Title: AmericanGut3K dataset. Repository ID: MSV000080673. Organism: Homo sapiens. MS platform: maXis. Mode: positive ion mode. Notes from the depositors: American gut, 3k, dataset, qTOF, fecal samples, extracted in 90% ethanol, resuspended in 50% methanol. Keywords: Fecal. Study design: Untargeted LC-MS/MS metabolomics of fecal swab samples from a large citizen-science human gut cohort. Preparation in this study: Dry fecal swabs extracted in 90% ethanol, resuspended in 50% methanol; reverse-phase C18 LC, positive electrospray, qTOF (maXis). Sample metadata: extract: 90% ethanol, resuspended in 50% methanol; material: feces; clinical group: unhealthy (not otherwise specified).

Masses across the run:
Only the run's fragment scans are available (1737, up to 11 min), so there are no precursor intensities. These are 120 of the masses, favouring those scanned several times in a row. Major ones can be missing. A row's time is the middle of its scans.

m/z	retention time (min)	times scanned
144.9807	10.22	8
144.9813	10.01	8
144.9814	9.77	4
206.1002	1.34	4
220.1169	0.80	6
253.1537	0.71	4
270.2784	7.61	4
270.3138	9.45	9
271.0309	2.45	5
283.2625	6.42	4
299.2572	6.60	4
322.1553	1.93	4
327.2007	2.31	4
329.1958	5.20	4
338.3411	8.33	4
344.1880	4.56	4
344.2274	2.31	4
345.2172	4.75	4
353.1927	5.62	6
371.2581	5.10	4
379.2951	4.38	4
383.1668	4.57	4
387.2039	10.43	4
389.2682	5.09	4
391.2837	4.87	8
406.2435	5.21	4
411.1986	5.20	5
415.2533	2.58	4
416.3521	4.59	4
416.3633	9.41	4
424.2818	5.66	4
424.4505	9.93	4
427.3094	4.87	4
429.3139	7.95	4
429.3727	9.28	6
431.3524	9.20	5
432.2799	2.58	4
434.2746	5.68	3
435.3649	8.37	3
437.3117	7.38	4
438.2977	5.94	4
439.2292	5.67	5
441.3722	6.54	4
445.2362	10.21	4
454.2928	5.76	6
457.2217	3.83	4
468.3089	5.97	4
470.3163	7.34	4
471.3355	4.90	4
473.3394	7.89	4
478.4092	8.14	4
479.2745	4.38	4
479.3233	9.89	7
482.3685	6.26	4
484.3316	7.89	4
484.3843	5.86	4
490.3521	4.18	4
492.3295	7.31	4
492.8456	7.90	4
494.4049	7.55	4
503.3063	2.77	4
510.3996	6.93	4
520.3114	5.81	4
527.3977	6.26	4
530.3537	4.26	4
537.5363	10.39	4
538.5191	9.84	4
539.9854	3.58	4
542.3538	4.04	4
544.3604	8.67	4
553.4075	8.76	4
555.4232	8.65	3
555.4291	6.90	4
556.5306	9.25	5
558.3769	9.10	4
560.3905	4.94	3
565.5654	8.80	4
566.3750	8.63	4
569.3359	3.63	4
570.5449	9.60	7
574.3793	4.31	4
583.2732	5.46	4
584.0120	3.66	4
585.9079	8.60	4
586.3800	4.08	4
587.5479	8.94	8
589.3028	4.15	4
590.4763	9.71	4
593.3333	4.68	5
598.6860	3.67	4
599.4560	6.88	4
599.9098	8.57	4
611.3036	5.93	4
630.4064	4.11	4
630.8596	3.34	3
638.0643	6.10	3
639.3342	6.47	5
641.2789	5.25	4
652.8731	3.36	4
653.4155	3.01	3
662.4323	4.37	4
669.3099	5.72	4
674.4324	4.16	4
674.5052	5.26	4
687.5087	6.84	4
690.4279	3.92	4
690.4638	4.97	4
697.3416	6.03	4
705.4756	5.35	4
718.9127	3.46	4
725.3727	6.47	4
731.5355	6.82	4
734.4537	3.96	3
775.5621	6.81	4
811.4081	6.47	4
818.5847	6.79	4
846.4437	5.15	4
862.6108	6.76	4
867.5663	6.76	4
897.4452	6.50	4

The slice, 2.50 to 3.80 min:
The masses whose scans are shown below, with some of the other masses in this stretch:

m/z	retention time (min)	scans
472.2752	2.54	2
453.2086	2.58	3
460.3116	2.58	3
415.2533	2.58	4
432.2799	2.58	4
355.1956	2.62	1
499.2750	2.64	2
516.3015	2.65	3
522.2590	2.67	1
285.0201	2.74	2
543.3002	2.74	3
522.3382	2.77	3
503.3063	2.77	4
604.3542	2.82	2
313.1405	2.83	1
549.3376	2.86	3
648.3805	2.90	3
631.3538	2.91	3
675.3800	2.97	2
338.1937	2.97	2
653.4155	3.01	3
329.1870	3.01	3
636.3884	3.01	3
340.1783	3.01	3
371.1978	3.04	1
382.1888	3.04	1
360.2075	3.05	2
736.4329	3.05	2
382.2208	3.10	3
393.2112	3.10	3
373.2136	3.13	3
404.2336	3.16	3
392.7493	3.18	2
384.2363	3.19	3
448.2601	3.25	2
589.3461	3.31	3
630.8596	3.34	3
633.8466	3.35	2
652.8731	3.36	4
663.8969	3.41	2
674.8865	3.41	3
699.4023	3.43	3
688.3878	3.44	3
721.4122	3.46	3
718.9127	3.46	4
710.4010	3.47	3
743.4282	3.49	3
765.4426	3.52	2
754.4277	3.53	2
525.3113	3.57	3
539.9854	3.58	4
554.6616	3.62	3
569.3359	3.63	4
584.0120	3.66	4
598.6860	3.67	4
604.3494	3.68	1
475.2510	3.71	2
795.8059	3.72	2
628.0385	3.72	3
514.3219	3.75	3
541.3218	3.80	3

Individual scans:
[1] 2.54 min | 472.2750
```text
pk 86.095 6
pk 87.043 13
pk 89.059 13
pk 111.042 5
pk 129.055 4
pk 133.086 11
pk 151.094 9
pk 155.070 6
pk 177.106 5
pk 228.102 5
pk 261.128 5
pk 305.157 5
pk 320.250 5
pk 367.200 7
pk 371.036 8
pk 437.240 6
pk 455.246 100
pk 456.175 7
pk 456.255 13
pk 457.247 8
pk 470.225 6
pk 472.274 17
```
Tentative composition C20H42NO11+. Confidence 0.85.
Fragment ions:
  87.043 C4H7O2+
  89.059 C4H9O2+
  129.055 C6H9O3+
  133.086 C6H13O3+
  155.070 C8H11O3+
  228.102 C14H14NO2+
  437.240 C20H37O10+ (loss of H2O + NH3)
  455.246 C20H39O11+ (loss of NH3)
  472.274 C20H42NO11+ precursor

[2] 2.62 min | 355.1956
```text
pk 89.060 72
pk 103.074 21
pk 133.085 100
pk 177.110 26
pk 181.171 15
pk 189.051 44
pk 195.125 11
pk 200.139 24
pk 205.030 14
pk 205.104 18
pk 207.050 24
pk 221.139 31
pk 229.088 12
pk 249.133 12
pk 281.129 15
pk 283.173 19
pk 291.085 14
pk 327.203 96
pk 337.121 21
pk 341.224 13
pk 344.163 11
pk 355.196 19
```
Tentative composition C15H31O9+. A better scan would help confirm this.

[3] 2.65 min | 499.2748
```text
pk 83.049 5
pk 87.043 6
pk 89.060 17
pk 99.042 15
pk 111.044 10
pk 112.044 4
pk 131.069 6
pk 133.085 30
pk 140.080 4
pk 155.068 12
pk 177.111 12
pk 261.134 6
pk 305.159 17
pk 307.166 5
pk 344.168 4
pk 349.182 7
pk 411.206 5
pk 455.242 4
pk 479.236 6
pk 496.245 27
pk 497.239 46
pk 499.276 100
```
Tentative composition C22H43O12+.

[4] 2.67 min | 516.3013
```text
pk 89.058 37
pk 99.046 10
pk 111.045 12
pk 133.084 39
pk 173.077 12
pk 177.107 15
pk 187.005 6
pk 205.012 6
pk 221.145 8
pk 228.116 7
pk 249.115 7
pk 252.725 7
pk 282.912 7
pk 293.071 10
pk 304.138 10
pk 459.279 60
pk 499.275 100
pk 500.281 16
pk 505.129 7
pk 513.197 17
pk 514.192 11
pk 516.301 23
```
C22H46NO12+; most likely C22H42O12 as [M+NH4]+. No structure assigned. A better scan would help confirm this. Confidence 0.77.
Ranked candidates for C22H42O12 [M+NH4]+:
  OCCOCCOCCOCCOC1COC2C(OCCOCCOCCOCCO)COC12 0.33
  O=C(CCCCC(=O)OCCOCCOCCOCCO)OCCOCCOCCOCCO 0.05
  something else 0.62
Fragment ions:
  111.045 C6H7O2+
  293.071 C7H17O12+
  459.279 C20H43O11+ (loss of C2H3NO)
  499.275 C22H43O12+ (loss of NH3)
  516.301 C22H46NO12+ precursor

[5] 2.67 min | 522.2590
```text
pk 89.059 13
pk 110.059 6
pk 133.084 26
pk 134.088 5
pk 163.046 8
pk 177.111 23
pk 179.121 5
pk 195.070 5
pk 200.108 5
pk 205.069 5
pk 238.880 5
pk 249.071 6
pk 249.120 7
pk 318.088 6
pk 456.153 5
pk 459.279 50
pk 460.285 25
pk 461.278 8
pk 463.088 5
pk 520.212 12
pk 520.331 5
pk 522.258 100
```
By mass alone: 89.059 C4H9O2+. Often a marker: 89.059 (polyethylene glycol unit); isomers are possible.

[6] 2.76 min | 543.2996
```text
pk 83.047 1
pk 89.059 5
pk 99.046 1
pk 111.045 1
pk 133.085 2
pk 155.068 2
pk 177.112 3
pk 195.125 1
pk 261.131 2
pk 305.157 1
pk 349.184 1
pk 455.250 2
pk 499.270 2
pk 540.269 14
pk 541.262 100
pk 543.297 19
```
Tentative composition C24H47O13+. A better scan would help confirm this. Much of the strong signal is not assigned to this ion.

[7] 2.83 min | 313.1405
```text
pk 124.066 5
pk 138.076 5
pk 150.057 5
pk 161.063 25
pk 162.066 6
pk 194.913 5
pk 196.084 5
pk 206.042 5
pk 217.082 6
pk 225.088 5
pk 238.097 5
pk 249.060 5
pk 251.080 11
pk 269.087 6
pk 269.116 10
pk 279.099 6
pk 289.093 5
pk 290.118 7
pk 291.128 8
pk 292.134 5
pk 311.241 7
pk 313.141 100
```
Tentative composition C17H22NaO4+. Another ion of the same compound would help confirm this.

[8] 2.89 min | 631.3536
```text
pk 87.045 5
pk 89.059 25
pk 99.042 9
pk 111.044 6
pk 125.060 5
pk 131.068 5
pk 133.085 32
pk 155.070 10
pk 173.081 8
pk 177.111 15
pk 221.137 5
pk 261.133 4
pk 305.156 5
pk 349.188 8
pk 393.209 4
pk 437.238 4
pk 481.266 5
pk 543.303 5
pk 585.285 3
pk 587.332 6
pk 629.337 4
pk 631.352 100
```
C28H55O15+; most likely C28H54O15 as [M+H]+. No structure assigned. Confidence 0.72.
Ranked candidates for C28H54O15 [M+H]+:
  OCCOCCOCCOCCOCCOCCOC1COC2C(OCCOCCOCCOCCOCCO)COC12 (in silico) 0.05
  O=C(O)CCCCC(=O)OCCOCCOCCOCCOCCOCCOCCOCCOCCOCCOCCO 0.04
  O=C(CCCCC(=O)OCCOCCOCCOCCOCCOCCO)OCCOCCOCCOCCOCCO (in silico) 0.03
  something else 0.88
Fragment ions:
  89.059 C4H9O2+
  111.044 C6H7O2+
  125.060 C7H9O2+
  133.085 C6H13O3+
  155.070 C8H11O3+
  173.081 C8H13O4+
  177.111 C8H17O4+
  221.137 C10H21O5+
  261.133 C12H21O6+
  393.209 C18H33O9+
  437.238 C20H37O10+
  481.266 C22H41O11+
  543.303 C24H47O13+ (loss of C4H8O2)
  631.352 C28H55O15+ precursor

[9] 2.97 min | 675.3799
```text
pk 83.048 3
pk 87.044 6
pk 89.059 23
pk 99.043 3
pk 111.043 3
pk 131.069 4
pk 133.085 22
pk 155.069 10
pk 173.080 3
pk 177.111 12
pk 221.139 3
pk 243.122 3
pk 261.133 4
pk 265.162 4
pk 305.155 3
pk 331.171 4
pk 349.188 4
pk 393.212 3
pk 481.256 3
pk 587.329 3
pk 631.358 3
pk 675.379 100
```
Tentative composition C30H59O16+. A better scan would help confirm this. Confidence 0.80.
Ranked candidates for C30H58O16 [M+H]+:
  COCC(OC)C(OC)C(OC1OC(COC2OC(COC)C(OC)C(OC)C2OC)C(OC)C(OC)C1OC)C(COC)OC 0.10
  COC(=O)CCOCCOCCOCCOCCOCCOCCOCCOCCOCCOCCOCCOCCC(=O)OC 0.08
  COCC(OC)C(OC)C(OC)C(COC1OC(COC)C(OC2OC(COC)C(OC)C(OC)C2OC)C(OC)C1OC)OC 0.06
  COC(=O)CCOCCOCCOCCOCCOCCOCCOCCOCCOCCOCCOCCOCCOC(C)=O 0.05
  COCC(OC)C(OC)C(OC)C(COC)OC1OC(COC)C(OC)C(OC)C1OC1OC(COC)C(OC)C(OC)C1OC 0.04
  something else 0.67
Fragment ions:
  87.044 C4H7O2+
  89.059 C4H9O2+
  99.043 C5H7O2+
  131.069 C6H11O3+
  155.069 C8H11O3+
  173.080 C8H13O4+
  177.111 C8H17O4+
  221.139 C10H21O5+
  243.122 C12H19O5+
  261.133 C12H21O6+
  393.212 C18H33O9+
  587.329 C26H51O14+ (loss of C4H8O2)
  675.379 C30H59O16+ precursor

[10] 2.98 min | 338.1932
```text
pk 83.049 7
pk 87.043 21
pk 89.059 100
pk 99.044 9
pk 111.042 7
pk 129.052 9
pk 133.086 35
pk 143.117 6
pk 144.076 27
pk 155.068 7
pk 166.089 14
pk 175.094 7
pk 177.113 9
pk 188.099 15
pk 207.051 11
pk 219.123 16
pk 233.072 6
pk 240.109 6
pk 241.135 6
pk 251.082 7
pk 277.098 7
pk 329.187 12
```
By mass alone: 99.044 C5H7O2+, 89.059 C4H9O2+, 83.049 C5H7O+. Often a marker: 89.059 (polyethylene glycol unit); isomers are possible.

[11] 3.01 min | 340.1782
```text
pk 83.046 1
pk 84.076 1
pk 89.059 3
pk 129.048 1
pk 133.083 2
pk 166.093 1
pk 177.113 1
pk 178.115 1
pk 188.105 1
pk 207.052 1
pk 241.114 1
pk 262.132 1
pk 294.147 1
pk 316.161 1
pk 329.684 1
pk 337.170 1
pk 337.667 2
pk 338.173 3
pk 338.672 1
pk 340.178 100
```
Mass differences fit C6H6 to 262.132. By mass alone: 89.059 C4H9O2+. Often a marker: 89.059 (polyethylene glycol unit); isomers are possible.

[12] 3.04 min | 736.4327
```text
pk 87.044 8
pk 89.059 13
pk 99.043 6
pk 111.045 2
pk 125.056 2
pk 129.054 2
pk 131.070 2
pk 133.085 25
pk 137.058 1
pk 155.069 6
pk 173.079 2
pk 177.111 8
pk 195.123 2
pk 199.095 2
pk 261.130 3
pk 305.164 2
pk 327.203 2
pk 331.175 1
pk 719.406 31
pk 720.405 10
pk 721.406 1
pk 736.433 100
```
Tentative composition C32H66NO17+. Confidence 0.56.
Fragment ions:
  87.044 C4H7O2+
  89.059 C4H9O2+
  111.045 C6H7O2+
  129.054 C6H9O3+
  131.070 C6H11O3+
  133.085 C6H13O3+
  137.058 C8H9O2+
  155.069 C8H11O3+
  177.111 C8H17O4+
  195.123 C8H19O5+
  199.095 C10H15O4+
  331.175 C16H27O7+
  719.406 C32H63O17+ (loss of NH3)
  736.433 C32H66NO17+ precursor

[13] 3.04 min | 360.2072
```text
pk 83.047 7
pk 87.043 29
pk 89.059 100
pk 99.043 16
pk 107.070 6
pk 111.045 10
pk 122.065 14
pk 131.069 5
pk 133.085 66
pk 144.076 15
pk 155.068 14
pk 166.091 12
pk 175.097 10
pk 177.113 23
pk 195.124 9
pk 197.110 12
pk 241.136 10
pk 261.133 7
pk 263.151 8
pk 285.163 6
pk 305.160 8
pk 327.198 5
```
By mass alone: 144.076 C5H10N3O2+, 111.045 C6H7O2+, 107.070 C4H11O3+, 89.059 C4H9O2+, 87.043 C4H7O2+. Often a marker: 89.059 (polyethylene glycol unit); isomers are possible.

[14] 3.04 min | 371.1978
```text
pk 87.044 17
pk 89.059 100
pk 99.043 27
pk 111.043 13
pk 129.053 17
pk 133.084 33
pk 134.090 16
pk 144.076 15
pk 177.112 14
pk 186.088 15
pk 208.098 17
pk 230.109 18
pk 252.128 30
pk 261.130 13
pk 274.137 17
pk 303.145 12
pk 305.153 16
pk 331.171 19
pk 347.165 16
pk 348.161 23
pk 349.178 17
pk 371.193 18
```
By mass alone: 89.059 C4H9O2+, 87.044 C4H7O2+. Often a marker: 89.059 (polyethylene glycol unit); isomers are possible.

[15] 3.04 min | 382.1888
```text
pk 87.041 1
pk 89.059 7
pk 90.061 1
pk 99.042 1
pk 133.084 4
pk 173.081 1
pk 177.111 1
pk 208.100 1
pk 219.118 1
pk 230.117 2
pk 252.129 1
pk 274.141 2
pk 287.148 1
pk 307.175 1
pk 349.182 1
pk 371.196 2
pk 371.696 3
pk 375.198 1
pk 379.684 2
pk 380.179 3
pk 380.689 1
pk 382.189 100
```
By mass alone: 89.059 C4H9O2+. Often a marker: 89.059 (polyethylene glycol unit); isomers are possible.

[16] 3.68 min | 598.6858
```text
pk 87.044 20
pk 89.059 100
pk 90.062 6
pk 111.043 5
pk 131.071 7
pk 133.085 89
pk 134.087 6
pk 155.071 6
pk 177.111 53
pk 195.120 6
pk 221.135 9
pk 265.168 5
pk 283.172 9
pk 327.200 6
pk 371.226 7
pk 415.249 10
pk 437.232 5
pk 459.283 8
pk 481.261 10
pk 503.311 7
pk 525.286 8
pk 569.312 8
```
By mass alone: 155.071 C8H11O3+, 89.059 C4H9O2+, 87.044 C4H7O2+. Often a marker: 89.059 (polyethylene glycol unit); isomers are possible.

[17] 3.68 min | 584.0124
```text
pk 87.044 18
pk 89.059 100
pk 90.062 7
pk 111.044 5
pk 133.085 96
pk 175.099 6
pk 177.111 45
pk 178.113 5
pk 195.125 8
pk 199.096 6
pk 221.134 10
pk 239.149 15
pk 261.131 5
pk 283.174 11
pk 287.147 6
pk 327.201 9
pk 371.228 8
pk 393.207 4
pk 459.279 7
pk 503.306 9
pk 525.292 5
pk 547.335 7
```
By mass alone: 89.059 C4H9O2+, 87.044 C4H7O2+. Often a marker: 89.059 (polyethylene glycol unit); isomers are possible.

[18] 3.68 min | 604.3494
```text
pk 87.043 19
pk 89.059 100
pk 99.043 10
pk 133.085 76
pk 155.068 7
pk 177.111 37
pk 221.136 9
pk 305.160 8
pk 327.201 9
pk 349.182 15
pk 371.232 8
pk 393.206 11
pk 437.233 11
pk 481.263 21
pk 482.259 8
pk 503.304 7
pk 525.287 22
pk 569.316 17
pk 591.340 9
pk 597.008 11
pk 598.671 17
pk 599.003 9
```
By mass alone: 89.059 C4H9O2+, 87.043 C4H7O2+. Often a marker: 89.059 (polyethylene glycol unit); isomers are possible.

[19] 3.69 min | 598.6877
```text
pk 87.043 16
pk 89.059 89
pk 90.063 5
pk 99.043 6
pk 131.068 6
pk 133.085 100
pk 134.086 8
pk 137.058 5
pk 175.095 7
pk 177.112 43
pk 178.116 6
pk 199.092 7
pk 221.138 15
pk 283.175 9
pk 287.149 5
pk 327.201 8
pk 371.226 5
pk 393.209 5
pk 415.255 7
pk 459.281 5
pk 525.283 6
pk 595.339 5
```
By mass alone: 89.059 C4H9O2+, 87.043 C4H7O2+. Often a marker: 89.059 (polyethylene glycol unit); isomers are possible.

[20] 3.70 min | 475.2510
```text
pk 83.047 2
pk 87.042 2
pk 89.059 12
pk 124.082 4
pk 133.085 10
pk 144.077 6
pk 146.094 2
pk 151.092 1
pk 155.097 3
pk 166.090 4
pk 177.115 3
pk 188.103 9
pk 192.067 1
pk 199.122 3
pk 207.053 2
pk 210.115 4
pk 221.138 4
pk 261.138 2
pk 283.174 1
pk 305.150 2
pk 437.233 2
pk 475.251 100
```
Tentative composition C21H40NaO10+. Another ion of the same compound would help confirm this.

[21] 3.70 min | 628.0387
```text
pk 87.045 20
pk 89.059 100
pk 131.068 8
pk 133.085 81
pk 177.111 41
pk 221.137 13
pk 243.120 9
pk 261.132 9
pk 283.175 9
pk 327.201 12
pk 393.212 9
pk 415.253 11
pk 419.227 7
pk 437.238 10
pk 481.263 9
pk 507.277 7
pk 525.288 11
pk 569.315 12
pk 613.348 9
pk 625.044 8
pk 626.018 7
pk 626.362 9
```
By mass alone: 89.059 C4H9O2+, 87.045 C4H7O2+. Often a marker: 89.059 (polyethylene glycol unit); isomers are possible.

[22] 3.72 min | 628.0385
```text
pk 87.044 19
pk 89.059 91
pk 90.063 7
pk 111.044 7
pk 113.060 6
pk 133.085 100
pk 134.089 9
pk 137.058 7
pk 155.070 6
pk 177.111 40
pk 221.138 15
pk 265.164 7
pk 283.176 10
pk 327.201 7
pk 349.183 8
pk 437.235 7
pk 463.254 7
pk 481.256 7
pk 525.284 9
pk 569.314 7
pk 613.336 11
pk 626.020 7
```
By mass alone: 89.059 C4H9O2+, 87.044 C4H7O2+. Often a marker: 89.059 (polyethylene glycol unit); isomers are possible.

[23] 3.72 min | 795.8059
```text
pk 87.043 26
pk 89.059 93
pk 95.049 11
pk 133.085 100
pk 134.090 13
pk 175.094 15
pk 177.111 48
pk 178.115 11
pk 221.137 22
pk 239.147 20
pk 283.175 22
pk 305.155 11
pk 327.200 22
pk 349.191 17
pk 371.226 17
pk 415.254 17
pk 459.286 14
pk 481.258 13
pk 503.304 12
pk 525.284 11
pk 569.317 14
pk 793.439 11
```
By mass alone: 89.059 C4H9O2+, 87.043 C4H7O2+. Often a marker: 89.059 (polyethylene glycol unit); isomers are possible.

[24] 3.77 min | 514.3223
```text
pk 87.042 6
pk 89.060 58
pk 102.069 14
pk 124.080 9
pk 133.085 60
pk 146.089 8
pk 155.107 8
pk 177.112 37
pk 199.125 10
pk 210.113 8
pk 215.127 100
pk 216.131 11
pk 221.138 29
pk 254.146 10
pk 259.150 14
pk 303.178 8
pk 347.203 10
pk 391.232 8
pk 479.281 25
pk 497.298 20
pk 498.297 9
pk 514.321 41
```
C23H48NO11+; most likely C23H44O11 as [M+NH4]+. No structure assigned. Confidence 0.89.
Ranked candidates for C23H44O11 [M+NH4]+:
  O=C(O)CCCCCCCC(=O)OCCOCCOCCOCCOCCOCCOCCO (in silico) 0.18
  something else 0.82
Fragment ions:
  89.060 C4H9O2+
  133.085 C6H13O3+
  155.107 C9H15O2+
  177.112 C8H17O4+
  210.113 C11H16NO3+
  215.127 C11H19O4+
  221.138 C10H21O5+
  514.321 C23H48NO11+ precursor

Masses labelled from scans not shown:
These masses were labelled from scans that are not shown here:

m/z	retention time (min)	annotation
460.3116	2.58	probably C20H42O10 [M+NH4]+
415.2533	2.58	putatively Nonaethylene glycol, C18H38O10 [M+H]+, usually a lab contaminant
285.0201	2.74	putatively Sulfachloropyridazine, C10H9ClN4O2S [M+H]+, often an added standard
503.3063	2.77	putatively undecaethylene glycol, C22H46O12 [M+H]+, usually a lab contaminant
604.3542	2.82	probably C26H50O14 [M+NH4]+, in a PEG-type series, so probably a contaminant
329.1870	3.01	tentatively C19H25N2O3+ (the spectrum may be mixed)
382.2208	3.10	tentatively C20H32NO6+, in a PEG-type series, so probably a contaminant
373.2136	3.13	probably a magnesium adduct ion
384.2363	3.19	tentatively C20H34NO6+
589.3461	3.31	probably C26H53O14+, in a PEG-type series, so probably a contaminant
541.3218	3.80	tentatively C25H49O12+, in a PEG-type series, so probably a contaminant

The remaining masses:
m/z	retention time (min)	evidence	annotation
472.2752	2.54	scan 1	tentatively C20H42NO11+
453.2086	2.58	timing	probably [M+K]+ of the molecule that gives 415.2533 (putatively Nonaethylene glycol), usually a lab contaminant
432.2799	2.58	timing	probably [M+NH4]+ of the molecule that gives 415.2533 (putatively Nonaethylene glycol), usually a lab contaminant
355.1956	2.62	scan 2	tentatively C15H31O9+
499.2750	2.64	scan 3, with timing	probably [M+H]+ of the molecule that gives 516.3015 (C22H42O12)
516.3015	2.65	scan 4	probably C22H42O12 [M+NH4]+
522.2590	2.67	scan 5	unknown
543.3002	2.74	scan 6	tentatively C24H47O13+ (the spectrum may be mixed), in a PEG-type series, so probably a contaminant
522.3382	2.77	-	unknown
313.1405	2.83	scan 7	tentatively C17H22NaO4+
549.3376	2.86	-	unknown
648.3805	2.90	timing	probably [M+NH4]+ of the molecule that gives 631.3538 (C28H54O15), in a PEG-type series, so probably a contaminant
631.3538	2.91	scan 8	probably C28H54O15 [M+H]+, in a PEG-type series, so probably a contaminant
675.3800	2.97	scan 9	tentatively C30H59O16+, in a PEG-type series, so probably a contaminant
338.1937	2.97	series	likely a PEG-type polymer or detergent, in a series 44.026 Da apart in neutral mass
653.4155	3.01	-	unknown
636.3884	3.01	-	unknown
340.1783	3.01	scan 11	unknown
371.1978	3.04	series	likely a PEG-type polymer or detergent, in a series 44.026 Da apart in neutral mass
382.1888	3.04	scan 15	unknown
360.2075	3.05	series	likely a PEG-type polymer or detergent, in a series 44.026 Da apart in neutral mass
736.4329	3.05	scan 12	tentatively C32H66NO17+, in a PEG-type series, so probably a contaminant
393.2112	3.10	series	likely a PEG-type polymer or detergent, in a series 44.026 Da apart in neutral mass
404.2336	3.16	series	likely a PEG-type polymer or detergent, in a series 44.026 Da apart in neutral mass
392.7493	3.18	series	likely a PEG-type polymer or detergent, in a series 44.026 Da apart in neutral mass
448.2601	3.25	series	likely a PEG-type polymer or detergent, in a series 44.026 Da apart in neutral mass
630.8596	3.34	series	likely a PEG-type polymer or detergent, in a series 44.026 Da apart in neutral mass
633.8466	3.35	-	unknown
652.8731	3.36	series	likely a PEG-type polymer or detergent, in a series 44.026 Da apart in neutral mass
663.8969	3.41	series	likely a PEG-type polymer or detergent, in a series 44.026 Da apart in neutral mass
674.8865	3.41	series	likely a PEG-type polymer or detergent, in a series 44.026 Da apart in neutral mass
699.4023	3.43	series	likely a PEG-type polymer or detergent, in a series 44.026 Da apart in neutral mass
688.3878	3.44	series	likely a PEG-type polymer or detergent, in a series 44.026 Da apart in neutral mass
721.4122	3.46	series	likely a PEG-type polymer or detergent, in a series 44.026 Da apart in neutral mass
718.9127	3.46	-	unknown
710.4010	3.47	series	likely a PEG-type polymer or detergent, in a series 44.026 Da apart in neutral mass
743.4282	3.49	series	likely a PEG-type polymer or detergent, in a series 44.026 Da apart in neutral mass
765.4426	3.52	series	likely a PEG-type polymer or detergent, in a series 44.026 Da apart in neutral mass
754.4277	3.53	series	likely a PEG-type polymer or detergent, in a series 44.026 Da apart in neutral mass
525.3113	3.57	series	likely a PEG-type polymer or detergent, in a series 44.026 Da apart in neutral mass
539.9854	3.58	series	likely a PEG-type polymer or detergent, in a series 44.026 Da apart in neutral mass
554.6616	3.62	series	likely a PEG-type polymer or detergent, in a series 44.026 Da apart in neutral mass
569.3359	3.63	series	likely a PEG-type polymer or detergent, in a series 44.026 Da apart in neutral mass
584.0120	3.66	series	likely a PEG-type polymer or detergent, in a series 44.026 Da apart in neutral mass
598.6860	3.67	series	likely a PEG-type polymer or detergent, in a series 44.026 Da apart in neutral mass
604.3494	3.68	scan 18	unknown
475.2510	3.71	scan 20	tentatively C21H40NaO10+
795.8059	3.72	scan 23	unknown
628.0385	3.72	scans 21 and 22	unknown
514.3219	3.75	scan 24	probably C23H44O11 [M+NH4]+

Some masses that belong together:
- At 2.58 min, 3 masses probably come from one molecule, putatively Nonaethylene glycol (C18H38O10), usually a lab contaminant: 415.2533 [M+H]+, 432.2799 [M+NH4]+ and 453.2086 [M+K]+.
- At 2.65 min, 2 masses probably come from one molecule, C22H42O12: 516.3015 [M+NH4]+ and 499.2750 [M+H]+.
- At 2.91 min, 2 masses probably come from one molecule, C28H54O15, in a PEG-type series, so probably a contaminant: 631.3538 [M+H]+ and 648.3805 [M+NH4]+.